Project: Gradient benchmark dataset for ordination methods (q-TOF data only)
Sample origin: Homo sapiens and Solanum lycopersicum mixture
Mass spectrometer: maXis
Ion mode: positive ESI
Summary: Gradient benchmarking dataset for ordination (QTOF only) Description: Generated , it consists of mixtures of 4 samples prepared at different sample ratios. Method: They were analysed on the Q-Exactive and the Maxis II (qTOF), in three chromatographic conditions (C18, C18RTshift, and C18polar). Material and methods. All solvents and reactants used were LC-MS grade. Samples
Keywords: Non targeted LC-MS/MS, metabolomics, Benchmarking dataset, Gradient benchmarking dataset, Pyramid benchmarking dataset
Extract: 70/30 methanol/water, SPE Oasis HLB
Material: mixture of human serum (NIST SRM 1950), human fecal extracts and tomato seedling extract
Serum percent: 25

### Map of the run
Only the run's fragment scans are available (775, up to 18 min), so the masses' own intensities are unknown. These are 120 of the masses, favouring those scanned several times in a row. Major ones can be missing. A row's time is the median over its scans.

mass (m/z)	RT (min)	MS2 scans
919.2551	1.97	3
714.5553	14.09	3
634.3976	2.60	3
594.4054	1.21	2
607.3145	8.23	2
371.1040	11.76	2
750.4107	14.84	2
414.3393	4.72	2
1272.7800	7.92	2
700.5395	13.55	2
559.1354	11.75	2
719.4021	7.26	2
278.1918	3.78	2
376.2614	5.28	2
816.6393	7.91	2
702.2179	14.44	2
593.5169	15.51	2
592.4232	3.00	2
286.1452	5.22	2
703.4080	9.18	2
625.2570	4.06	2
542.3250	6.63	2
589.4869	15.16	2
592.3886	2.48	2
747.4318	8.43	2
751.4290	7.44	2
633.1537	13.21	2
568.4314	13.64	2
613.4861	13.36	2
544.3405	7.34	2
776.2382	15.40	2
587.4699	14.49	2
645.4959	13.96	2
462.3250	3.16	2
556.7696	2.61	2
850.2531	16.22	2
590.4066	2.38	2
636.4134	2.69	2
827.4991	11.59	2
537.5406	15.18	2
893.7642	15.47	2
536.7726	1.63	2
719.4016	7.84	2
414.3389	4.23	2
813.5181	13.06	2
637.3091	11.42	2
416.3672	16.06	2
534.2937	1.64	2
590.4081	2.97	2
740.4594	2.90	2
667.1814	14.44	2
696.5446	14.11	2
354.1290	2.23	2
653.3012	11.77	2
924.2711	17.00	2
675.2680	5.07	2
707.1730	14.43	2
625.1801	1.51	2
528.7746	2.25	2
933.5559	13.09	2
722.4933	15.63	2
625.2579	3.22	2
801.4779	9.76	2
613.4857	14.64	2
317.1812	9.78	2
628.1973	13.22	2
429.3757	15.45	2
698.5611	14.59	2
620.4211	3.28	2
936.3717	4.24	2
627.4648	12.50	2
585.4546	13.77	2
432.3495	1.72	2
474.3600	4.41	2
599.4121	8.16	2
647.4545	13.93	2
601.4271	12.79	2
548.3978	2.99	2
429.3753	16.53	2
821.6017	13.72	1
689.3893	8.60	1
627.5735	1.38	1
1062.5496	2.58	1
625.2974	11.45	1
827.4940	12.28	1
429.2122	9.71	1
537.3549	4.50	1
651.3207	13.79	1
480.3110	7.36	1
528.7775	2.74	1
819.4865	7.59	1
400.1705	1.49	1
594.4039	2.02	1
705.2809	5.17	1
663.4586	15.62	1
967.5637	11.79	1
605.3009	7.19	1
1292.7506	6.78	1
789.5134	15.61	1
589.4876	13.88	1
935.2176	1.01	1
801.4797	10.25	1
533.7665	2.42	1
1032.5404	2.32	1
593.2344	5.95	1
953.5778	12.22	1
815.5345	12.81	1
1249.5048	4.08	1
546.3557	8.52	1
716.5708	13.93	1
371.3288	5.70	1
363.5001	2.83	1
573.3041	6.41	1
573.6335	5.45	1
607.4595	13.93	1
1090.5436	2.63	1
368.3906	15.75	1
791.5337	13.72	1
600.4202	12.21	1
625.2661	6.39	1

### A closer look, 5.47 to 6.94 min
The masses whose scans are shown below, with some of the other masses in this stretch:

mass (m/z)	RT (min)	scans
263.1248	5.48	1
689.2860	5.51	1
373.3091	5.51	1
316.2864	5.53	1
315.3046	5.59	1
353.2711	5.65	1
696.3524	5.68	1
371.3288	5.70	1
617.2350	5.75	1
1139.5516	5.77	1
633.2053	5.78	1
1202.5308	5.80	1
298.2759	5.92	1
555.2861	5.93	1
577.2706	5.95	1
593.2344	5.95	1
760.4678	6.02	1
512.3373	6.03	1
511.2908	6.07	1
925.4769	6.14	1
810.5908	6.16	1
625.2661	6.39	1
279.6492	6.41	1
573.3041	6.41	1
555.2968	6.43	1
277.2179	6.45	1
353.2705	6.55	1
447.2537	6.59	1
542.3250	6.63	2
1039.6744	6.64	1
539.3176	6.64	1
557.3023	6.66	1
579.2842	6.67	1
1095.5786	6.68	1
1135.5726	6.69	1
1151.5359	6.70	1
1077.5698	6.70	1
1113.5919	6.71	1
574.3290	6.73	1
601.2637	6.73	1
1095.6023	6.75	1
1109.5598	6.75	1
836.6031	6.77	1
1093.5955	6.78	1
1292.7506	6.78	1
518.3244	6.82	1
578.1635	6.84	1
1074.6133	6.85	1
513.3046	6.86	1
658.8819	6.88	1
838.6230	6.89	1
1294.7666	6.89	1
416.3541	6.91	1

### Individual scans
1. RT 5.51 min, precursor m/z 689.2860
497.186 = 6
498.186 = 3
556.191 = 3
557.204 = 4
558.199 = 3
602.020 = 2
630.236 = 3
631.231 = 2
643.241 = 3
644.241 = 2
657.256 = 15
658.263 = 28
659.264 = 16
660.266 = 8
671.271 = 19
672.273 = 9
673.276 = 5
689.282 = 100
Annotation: Precursor loses H2O to 671.271, CH4O to 657.256, C2H6O to 643.241.

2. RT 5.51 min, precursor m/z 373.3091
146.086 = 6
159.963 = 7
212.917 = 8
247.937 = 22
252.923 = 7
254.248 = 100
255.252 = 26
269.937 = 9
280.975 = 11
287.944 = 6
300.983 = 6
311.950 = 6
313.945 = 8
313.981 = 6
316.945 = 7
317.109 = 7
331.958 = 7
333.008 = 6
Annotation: Ion C20H41N2O4+, likely [M+H]+ of C20H40N2O4; structure open. Confidence 0.75.
Possible structures for C20H40N2O4 [M+H]+ (probability): CCCCCCCCCCCCCC(=O)NCCN(CCO)CC(=O)O (38%); something else (62%)

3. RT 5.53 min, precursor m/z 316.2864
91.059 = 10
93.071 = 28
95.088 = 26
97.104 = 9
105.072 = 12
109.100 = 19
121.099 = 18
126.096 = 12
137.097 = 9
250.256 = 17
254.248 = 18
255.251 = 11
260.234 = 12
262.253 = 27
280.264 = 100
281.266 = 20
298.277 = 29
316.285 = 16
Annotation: Ion formula C18H38NO3+; adduct and structure open. Confidence 0.98.

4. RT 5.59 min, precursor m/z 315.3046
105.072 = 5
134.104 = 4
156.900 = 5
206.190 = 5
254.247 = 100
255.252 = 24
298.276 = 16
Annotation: Ion C18H39N2O2+, likely [M+H]+ of C18H38N2O2; structure open. Confidence 0.98.

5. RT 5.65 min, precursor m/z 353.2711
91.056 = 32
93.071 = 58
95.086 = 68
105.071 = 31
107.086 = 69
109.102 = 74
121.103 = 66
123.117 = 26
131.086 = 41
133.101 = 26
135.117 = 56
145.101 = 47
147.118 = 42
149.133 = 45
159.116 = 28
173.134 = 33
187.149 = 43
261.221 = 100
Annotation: Ion C21H37O4+, likely [M+H]+ of C21H36O4; structure open. Confidence 0.92.

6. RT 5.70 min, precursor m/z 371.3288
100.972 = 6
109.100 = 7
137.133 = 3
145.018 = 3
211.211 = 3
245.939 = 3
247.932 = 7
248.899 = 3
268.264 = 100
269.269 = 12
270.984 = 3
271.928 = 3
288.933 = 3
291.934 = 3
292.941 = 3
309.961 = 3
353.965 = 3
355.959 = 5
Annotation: Ion formula C21H43N2O3+; adduct and structure open. A better scan would help confirm this. Confidence 0.96.

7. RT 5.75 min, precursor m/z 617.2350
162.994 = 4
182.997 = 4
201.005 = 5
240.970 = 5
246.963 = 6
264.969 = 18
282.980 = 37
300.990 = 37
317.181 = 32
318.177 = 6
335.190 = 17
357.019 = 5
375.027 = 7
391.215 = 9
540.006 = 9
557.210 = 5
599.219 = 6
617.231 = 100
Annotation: Precursor loses C2H4O2 to 557.210. Formula candidates: C26H41N4O9S2+ 0.13.

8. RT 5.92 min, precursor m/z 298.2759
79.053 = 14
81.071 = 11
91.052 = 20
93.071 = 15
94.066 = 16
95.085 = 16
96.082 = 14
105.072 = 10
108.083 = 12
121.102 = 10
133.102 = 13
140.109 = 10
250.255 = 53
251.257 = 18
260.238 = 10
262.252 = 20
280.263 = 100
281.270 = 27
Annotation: Precursor loses H2O to 280.263. Ion formula C18H36NO2+; adduct and structure open.

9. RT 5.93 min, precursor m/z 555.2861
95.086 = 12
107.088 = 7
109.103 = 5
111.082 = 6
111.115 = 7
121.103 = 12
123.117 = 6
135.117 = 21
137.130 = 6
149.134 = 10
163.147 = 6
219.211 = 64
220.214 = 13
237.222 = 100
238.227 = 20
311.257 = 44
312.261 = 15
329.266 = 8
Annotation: Small ions: 135.117 C10H15+, 123.117 C9H15+, 95.086 C7H11+.

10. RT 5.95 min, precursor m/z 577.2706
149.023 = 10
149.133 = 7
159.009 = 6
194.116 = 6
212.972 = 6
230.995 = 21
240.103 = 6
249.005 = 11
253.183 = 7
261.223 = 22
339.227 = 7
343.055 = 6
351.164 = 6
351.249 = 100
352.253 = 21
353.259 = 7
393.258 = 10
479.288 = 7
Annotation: Tentatively the lipid SQMG 16:1 (C25H46O11S, [M+Na]+). This ion alone may not settle the call. Confidence 0.53.

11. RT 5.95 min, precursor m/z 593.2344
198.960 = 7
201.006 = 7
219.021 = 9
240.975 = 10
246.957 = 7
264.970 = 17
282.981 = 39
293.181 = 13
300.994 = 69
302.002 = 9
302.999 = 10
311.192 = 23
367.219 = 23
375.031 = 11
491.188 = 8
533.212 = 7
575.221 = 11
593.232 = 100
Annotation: Precursor loses H2O to 575.221, C2H4O2 to 533.212.

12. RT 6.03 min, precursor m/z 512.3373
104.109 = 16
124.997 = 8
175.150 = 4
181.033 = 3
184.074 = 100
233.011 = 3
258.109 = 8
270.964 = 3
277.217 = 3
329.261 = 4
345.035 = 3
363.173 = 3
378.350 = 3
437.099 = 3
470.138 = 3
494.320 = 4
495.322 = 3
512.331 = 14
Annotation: Tentatively the lipid LPC 16:0;O (C24H50NO8P, [M+H]+). A better scan would help confirm this. Confidence 0.78.

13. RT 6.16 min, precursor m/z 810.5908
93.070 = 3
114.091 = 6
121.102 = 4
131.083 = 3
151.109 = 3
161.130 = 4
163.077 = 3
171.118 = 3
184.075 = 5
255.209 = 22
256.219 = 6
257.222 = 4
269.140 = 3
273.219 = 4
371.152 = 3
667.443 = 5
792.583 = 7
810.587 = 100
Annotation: Small ions: 121.102 C9H13+, 93.070 C7H9+.

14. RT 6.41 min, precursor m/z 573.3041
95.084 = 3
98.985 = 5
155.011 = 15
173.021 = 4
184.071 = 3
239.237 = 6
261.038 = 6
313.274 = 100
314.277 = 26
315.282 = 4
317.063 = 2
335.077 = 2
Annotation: Probably LPI 16:0, C25H49O12P, as [M+H]+. Confidence 0.90.

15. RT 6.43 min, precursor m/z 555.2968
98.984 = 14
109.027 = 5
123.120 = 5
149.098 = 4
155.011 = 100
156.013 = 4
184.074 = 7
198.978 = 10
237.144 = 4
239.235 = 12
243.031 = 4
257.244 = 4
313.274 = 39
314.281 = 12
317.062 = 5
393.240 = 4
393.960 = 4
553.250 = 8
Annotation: Probably LPI 16:0, C25H49O12P, as [M+H-H2O]+. Confidence 0.71.

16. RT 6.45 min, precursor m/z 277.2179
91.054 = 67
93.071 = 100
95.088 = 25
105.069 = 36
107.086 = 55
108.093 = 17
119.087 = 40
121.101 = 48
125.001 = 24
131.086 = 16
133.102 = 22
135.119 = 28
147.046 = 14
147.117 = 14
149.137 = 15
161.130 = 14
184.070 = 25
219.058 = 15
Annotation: Small ions: 147.117 C11H15+, 133.102 C10H13+, 131.086 C10H11+, 107.086 C8H11+, 93.071 C7H9+.

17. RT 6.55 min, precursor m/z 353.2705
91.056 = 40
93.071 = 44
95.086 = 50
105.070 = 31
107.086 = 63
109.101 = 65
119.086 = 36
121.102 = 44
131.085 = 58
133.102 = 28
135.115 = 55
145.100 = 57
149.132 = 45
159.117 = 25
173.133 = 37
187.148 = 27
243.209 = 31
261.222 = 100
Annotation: Ion C21H37O4+, likely [M+H]+ of C21H36O4; structure open. Confidence 0.84.

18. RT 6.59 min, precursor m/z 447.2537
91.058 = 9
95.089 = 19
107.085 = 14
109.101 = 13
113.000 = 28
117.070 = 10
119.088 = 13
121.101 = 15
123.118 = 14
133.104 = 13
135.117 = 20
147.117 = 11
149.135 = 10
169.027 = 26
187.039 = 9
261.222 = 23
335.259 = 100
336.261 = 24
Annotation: Ion C22H40O7P+, likely [M+H]+ of C22H39O7P; structure open. Confidence 0.95. Class: Glycerophospholipids.
Possible structures for C22H39O7P [M+H]+ (probability): CCC=CCC=CCC=CCCCCCCCC(=O)OCC(O)COP(=O)(O)OC (in silico) (11%); CCC=CCC=CCC=CCCCCCCCC(=O)OC(CO)COP(=O)(O)OC (in silico) (4%); something else (85%)

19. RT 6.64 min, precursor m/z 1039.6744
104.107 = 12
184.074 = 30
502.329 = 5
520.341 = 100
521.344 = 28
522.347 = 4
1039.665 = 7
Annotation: Best ion formula, uncertain: C52H101N2O14P2+. Some main peaks are unassigned, so the spectrum may be mixed.

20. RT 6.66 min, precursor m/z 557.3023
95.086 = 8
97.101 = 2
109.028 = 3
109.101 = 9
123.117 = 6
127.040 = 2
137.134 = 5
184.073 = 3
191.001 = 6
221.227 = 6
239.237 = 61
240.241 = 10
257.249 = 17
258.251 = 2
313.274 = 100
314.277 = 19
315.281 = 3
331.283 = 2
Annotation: Tentatively the lipid SQMG 16:0 (C25H48O11S, [M+H]+). Confidence 0.66.

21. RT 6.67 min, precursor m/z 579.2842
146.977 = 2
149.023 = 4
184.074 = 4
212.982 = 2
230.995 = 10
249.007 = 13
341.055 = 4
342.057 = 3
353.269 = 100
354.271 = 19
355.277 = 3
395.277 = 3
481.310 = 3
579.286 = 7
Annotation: Comes out with scan 20, and the two masses fit one molecule, C25H48O11S, as [M+H]+ there and [M+Na]+ here. Tentatively the lipid SQMG 16:0 (C25H48O11S, [M+Na]+). Confidence 0.60.

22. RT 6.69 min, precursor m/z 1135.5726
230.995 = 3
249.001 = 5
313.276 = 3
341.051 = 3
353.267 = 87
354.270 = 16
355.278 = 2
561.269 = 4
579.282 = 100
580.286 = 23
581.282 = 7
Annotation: Best ion formula, uncertain: C50H96NaO22S2+. Some main peaks are unassigned, so the spectrum may be mixed.

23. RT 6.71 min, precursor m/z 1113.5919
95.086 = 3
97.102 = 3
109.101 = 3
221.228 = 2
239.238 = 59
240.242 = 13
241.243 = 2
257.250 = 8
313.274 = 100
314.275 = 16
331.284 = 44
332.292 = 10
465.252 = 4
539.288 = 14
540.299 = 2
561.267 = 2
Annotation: Ion C50H97O22S2+, likely [2M+H]+ of C25H48O11S; structure open. This ion alone may not settle the call. Confidence 0.70.

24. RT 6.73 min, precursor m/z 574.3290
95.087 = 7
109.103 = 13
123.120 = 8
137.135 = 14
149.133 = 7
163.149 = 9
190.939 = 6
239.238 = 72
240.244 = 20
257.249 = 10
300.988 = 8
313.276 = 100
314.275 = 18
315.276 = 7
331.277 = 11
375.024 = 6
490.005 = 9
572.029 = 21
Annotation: Elutes with scan 20, and together they fit one molecule, C25H48O11S, as [M+H]+ there and [M+NH4]+ here. From this scan alone: Small ions: 149.133 C11H17+, 95.087 C7H11+.

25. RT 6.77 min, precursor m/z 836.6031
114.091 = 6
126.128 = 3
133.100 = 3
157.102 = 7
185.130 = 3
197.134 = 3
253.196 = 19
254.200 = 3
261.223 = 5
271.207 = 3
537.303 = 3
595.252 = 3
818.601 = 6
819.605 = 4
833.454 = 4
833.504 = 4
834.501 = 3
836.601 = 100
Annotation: Small ions: 126.128 C8H16N+.

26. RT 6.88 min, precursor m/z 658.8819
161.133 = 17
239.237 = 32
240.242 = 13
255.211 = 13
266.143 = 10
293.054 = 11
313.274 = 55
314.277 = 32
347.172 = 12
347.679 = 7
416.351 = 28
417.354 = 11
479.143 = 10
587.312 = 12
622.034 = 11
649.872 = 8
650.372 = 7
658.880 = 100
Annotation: Small ions: 161.133 C12H17+.

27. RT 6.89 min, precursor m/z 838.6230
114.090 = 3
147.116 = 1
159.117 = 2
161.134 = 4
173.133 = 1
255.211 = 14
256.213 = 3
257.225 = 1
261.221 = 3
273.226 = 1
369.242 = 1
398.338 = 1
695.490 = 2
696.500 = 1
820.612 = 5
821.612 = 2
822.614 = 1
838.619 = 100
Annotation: Precursor loses H2O to 820.612. Best ion formula, uncertain: C51H84NO8+. Confidence 0.53.
Possible structures for C51H83NO8 [M+H]+ (probability): CCC=CCC=CCC=CCCCCCCCC(=O)OCC1OC(OC2CCC3(C)C(CCC4C3CCC3(C)C4CC4OC5(CCC(C)CN5)C(C)C43)C2)C(O)C(O)C1O (in silico) (12%); something else (88%)

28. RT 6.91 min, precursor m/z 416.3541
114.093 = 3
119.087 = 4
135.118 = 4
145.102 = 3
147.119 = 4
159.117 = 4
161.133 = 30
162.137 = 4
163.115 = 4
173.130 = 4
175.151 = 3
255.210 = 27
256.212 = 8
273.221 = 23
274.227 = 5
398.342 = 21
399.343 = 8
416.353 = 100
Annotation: Precursor loses H2O to 398.342. Tentatively Tomatidine, CC1CCC2(NC1)OC1CC3C4CCC5CC(O)CCC5(C)C4CCC3(C)C1C2C (C27H45NO2, [M+H]+). Confidence 0.52. Class: Steroids and steroid derivatives. A better scan would help confirm this.
Possible structures for C27H45NO2 [M+H]+ (probability): Tomatidine, CC1CCC2(NC1)OC1CC3C4CCC5CC(O)CCC5(C)C4CCC3(C)C1C2C (52%); C=C(CN)CCC1OC2CC3C4CCC5CC(O)CCC5(C)C4CCC3(C)C2C1C (6%); Teinemine, CC1CCC(C(C)C2C(O)CC3C4CC=C5CC(O)CCC5(C)C4CCC32C)NC1 (4%); something else (38%)

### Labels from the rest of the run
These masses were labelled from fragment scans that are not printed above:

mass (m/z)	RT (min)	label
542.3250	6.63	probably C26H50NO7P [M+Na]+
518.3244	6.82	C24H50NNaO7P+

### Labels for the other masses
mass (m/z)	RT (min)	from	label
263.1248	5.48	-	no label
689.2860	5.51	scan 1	no label
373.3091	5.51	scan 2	probably C20H40N2O4 [M+H]+
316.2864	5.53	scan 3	C18H38NO3+
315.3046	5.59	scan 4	probably C18H38N2O2 [M+H]+
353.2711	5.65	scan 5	probably C21H36O4 [M+H]+
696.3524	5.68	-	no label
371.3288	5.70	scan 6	probably C21H43N2O3+
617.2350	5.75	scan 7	no label
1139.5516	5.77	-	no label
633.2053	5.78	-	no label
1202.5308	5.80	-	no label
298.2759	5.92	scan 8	probably C18H36NO2+
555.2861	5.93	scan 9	no label
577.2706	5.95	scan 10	tentatively SQMG 16:1, C25H46O11S [M+Na]+
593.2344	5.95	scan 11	no label
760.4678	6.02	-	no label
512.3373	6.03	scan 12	tentatively LPC 16:0;O, C24H50NO8P [M+H]+
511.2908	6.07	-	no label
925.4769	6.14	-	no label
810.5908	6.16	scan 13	no label
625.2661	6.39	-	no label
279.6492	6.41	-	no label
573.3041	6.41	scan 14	likely LPI 16:0, C25H49O12P [M+H]+
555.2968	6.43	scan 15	likely LPI 16:0, C25H49O12P [M+H-H2O]+
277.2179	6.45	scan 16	no label
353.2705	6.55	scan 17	probably C21H36O4 [M+H]+
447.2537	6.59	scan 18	probably C22H39O7P [M+H]+
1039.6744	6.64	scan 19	tentatively C52H101N2O14P2+ (the spectrum may be mixed)
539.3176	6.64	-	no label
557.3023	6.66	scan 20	tentatively SQMG 16:0, C25H48O11S [M+H]+
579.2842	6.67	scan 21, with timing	probably [M+Na]+ of the molecule that gives 557.3023 (tentatively SQMG 16:0)
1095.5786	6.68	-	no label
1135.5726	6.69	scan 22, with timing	probably [2M+Na]+ of the molecule that gives 1113.5919 (C25H48O11S)
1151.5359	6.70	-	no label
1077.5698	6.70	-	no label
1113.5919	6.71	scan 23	probably C25H48O11S [2M+H]+
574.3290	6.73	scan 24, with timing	probably [M+NH4]+ of the molecule that gives 557.3023 (tentatively SQMG 16:0)
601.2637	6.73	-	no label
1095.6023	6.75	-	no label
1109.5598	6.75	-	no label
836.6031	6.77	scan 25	no label
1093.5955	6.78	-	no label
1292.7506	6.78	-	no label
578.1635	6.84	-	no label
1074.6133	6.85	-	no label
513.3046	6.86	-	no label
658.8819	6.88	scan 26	no label
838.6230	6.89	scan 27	tentatively C51H84NO8+
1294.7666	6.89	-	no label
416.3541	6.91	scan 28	tentatively Tomatidine, C27H45NO2 [M+H]+

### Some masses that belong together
- At 6.66 min, 3 masses probably come from one molecule, tentatively SQMG 16:0 (C25H48O11S): 557.3023 [M+H]+, 579.2842 [M+Na]+ and 574.3290 [M+NH4]+.
- At 6.71 min, 2 masses probably come from one molecule, C25H48O11S: 1113.5919 [2M+H]+ and 1135.5726 [2M+Na]+.